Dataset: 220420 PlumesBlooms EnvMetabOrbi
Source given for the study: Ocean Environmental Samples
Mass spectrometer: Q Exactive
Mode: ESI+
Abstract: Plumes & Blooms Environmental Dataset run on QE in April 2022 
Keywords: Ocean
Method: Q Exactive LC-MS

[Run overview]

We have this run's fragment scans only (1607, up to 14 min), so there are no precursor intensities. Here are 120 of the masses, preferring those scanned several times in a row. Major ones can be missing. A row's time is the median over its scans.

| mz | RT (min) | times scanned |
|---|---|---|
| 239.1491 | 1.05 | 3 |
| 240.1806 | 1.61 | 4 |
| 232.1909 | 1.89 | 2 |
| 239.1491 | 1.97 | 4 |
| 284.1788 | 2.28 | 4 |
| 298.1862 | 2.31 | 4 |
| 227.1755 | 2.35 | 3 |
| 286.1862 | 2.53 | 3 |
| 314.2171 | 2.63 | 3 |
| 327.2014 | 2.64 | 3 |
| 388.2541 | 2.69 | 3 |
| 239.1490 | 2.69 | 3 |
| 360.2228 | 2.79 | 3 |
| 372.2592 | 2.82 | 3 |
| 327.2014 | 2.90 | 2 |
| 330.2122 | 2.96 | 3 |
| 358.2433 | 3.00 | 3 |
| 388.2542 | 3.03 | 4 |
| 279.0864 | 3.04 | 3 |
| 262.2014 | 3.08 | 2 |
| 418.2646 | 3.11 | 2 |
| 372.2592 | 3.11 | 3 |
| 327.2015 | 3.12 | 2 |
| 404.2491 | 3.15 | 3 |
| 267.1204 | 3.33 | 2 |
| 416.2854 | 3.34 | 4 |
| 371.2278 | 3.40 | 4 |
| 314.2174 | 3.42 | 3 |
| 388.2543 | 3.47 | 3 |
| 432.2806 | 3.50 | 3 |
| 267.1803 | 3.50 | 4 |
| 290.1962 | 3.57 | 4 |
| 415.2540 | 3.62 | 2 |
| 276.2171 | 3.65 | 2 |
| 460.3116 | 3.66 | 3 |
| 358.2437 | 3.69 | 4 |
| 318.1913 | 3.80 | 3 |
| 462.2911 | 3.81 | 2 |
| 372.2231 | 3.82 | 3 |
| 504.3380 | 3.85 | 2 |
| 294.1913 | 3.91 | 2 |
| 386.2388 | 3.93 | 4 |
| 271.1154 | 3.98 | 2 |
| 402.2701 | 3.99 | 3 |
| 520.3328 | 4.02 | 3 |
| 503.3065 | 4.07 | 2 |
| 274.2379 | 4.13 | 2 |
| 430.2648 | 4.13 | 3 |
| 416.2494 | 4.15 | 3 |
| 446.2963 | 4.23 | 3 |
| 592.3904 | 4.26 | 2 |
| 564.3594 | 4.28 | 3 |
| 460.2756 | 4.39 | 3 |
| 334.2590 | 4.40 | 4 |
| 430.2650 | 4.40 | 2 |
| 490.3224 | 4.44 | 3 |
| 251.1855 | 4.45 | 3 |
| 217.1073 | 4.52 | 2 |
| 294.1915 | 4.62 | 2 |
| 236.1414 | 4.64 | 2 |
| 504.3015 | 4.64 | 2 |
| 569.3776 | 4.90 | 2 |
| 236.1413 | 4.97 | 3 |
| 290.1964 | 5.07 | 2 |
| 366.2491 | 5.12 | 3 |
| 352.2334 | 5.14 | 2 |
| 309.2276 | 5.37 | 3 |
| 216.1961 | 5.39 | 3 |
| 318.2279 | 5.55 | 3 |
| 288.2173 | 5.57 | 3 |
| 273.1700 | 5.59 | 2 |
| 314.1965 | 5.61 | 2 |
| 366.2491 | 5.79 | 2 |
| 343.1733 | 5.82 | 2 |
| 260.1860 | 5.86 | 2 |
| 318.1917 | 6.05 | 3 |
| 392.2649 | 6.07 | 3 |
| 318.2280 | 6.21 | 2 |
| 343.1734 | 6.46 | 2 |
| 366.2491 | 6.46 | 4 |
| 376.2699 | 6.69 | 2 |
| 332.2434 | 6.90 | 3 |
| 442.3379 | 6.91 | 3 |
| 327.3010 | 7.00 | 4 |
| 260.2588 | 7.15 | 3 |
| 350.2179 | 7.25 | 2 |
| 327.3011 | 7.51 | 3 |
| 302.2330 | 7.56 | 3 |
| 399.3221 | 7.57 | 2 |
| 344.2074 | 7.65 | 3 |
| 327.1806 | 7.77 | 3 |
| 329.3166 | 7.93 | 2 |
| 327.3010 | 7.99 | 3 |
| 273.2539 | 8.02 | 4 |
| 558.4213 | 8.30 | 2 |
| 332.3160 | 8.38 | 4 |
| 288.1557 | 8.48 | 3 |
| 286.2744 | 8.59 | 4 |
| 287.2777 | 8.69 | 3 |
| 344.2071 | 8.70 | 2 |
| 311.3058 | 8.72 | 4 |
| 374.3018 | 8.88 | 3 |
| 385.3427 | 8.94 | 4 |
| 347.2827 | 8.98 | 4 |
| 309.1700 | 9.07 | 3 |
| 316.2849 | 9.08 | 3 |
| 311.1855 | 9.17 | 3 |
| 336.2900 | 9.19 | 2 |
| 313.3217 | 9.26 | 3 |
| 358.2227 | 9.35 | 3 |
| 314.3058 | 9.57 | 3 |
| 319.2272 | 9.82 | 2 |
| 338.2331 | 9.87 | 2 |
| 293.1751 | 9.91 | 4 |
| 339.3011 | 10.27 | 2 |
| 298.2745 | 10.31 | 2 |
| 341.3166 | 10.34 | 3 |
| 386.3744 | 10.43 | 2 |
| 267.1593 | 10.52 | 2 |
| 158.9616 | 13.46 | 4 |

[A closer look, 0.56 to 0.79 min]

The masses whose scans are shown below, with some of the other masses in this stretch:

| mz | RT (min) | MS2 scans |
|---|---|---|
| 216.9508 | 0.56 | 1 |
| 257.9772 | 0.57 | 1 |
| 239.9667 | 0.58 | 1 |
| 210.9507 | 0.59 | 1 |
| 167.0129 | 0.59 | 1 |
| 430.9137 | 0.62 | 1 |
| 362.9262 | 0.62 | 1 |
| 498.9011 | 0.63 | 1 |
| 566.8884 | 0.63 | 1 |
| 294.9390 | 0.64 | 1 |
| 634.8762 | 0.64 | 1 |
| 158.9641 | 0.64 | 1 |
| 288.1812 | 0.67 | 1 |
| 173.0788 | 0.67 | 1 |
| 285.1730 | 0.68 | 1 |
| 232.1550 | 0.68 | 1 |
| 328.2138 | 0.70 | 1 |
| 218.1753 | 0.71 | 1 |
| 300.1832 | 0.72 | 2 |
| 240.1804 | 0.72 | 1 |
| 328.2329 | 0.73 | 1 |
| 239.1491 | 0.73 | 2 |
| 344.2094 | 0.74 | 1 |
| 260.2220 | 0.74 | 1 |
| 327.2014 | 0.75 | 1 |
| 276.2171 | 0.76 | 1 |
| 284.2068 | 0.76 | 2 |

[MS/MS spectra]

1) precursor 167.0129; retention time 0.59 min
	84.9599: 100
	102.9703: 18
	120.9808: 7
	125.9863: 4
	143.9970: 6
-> Reads as inorganic or metal-containing ion.

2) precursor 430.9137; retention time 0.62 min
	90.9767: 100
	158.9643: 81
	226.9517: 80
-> Reads as salt cluster ion.

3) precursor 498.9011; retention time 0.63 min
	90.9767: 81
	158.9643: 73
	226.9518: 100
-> Reads as salt cluster ion.

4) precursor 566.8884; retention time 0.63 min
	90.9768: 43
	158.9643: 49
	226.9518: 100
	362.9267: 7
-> Reads as salt cluster ion.

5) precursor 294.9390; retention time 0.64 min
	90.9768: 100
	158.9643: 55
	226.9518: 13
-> Reads as salt cluster ion.

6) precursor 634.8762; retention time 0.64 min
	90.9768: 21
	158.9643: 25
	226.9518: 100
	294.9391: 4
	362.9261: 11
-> Reads as salt cluster ion.

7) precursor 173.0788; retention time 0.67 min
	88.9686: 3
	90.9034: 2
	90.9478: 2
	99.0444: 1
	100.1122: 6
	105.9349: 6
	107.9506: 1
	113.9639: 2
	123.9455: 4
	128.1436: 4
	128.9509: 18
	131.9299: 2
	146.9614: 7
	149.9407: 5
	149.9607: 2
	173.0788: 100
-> No confident formula. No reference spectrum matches.

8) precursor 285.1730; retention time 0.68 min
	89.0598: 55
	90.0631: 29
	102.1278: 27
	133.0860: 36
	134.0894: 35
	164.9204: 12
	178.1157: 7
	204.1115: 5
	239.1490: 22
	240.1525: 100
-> Neutral losses: CH3NO to 240.1525. Small ions: 102.1278 C6H16N+. No confident formula. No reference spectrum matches.

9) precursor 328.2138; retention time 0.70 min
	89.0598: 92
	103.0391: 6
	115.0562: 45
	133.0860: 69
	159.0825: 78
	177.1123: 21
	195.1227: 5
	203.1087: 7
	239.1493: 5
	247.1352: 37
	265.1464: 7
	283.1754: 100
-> Small ions: 133.0860 C6H13O3+, 103.0391 C4H7O3+, 89.0598 C4H9O2+. Possible markers: 133.0860 (polyethylene glycol unit), 89.0598 (polyethylene glycol unit). No confident formula. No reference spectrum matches.

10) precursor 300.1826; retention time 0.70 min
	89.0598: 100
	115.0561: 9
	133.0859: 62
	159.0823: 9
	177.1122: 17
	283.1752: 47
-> Small ions: 89.0598 C4H9O2+. Possible markers: 89.0598 (polyethylene glycol unit). No confident formula. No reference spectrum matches.

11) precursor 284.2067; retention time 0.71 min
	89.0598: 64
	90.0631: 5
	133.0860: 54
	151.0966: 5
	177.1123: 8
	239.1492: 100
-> Tentatively 3,6,9,12,15-Pentaoxaheptadecan-1-ol, CCOCCOCCOCCOCCOCCO (C12H26O6, [M+NH4]+).
Chance of each structure for C12H26O6 [M+NH4]+:
  3,6,9,12,15-Pentaoxaheptadecan-1-ol, CCOCCOCCOCCOCCOCCO 55%
  not listed 45%
Peak formulas, by exact mass:
  89.0598 = C4H9O2+
  133.0860 = C6H13O3+
  151.0966 = C6H15O4+ (C6H15NO2 lost)
  239.1492 = C10H23O6+ (C2H7N lost)

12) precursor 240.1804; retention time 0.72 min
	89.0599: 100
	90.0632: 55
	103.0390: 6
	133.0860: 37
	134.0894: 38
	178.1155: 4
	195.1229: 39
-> Tentatively 3,6,9,12-Tetraoxatetradecan-1-ol, CCOCCOCCOCCOCCO (C10H22O5, [M+NH4]+). Class: Organooxygen compounds.
Chance of each structure for C10H22O5 [M+NH4]+:
  3,6,9,12-Tetraoxatetradecan-1-ol, CCOCCOCCOCCOCCO 64%
  not listed 36%
Peak formulas, by exact mass:
  89.0599 = C4H9O2+
  103.0390 = C4H7O3+
  195.1229 = C8H19O5+ (C2H7N lost)

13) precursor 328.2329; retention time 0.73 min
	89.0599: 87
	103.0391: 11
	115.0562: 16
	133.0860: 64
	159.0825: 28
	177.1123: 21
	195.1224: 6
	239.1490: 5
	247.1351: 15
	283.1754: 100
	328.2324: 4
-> C14H34NO7+; most likely C14H30O7 as [M+NH4]+. No structure assigned.
Chance of each structure for C14H30O7 [M+NH4]+:
  CCOCCOCCOCCOCCOCCOCCO 36%
  not listed 64%
Peak formulas, by exact mass:
  89.0599 = C4H9O2+
  103.0391 = C4H7O3+
  133.0860 = C6H13O3+
  177.1123 = C8H17O4+
  195.1224 = C8H19O5+ (C6H15NO2 lost)
  239.1490 = C10H23O6+ (C4H11NO lost)
  283.1754 = C12H27O7+ (C2H7N lost)
  328.2324 = C14H34NO7+ (precursor)

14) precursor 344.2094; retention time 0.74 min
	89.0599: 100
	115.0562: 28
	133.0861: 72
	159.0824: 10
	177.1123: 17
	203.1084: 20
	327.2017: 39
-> Small ions: 133.0861 C6H13O3+, 89.0599 C4H9O2+. Possible markers: 133.0861 (polyethylene glycol unit), 89.0599 (polyethylene glycol unit). No confident formula. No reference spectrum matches.

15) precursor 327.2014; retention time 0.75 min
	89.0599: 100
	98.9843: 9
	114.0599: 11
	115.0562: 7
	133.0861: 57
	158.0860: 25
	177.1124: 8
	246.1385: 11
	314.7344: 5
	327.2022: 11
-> C14H30O8, seen as [M+H]+; assigned to heptaethylene glycol, OCCOCCOCCOCCOCCOCCOCCO. A better scan would help confirm this.
Chance of each structure for C14H30O8 [M+H]+:
  heptaethylene glycol, OCCOCCOCCOCCOCCOCCOCCO 92%
  not listed 8%
Peak formulas, by exact mass:
  89.0599 = C4H9O2+
  133.0861 = C6H13O3+ (C8H18O5 lost)
  177.1124 = C8H17O4+ (C6H14O4 lost)
  327.2022 = C14H31O8+ (precursor)

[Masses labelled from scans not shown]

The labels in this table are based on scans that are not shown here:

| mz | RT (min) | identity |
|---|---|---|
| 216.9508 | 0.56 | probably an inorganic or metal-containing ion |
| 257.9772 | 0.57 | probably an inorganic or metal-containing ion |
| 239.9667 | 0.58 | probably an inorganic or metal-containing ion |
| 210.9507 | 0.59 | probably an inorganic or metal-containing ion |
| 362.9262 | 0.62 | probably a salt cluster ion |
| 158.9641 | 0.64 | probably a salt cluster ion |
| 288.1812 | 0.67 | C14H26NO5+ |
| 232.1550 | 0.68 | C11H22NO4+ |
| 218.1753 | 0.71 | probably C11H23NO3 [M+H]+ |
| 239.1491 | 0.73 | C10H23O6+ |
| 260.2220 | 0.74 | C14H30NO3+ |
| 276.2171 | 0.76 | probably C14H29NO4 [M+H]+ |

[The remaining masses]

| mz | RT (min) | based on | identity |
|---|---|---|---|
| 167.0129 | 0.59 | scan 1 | probably an inorganic or metal-containing ion |
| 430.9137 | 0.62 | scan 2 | probably a salt cluster ion |
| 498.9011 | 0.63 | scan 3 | probably a salt cluster ion |
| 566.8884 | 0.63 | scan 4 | probably a salt cluster ion |
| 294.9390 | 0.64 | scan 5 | probably a salt cluster ion |
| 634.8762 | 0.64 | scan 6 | probably a salt cluster ion |
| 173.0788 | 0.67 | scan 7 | unknown |
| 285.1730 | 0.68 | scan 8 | unknown |
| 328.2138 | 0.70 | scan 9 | unknown |
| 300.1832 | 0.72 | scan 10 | unknown |
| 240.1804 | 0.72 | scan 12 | tentatively 3,6,9,12-Tetraoxatetradecan-1-ol, C10H22O5 [M+NH4]+, usually a lab contaminant |
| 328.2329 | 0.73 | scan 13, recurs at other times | probably C14H30O7 [M+NH4]+ (perhaps background, or a peak's tail) |
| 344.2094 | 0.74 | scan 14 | unknown |
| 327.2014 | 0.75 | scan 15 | likely heptaethylene glycol, C14H30O8 [M+H]+, usually a lab contaminant |
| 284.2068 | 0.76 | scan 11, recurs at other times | tentatively 3,6,9,12,15-Pentaoxaheptadecan-1-ol, C12H26O6 [M+NH4]+, usually a lab contaminant (perhaps background, or a peak's tail) |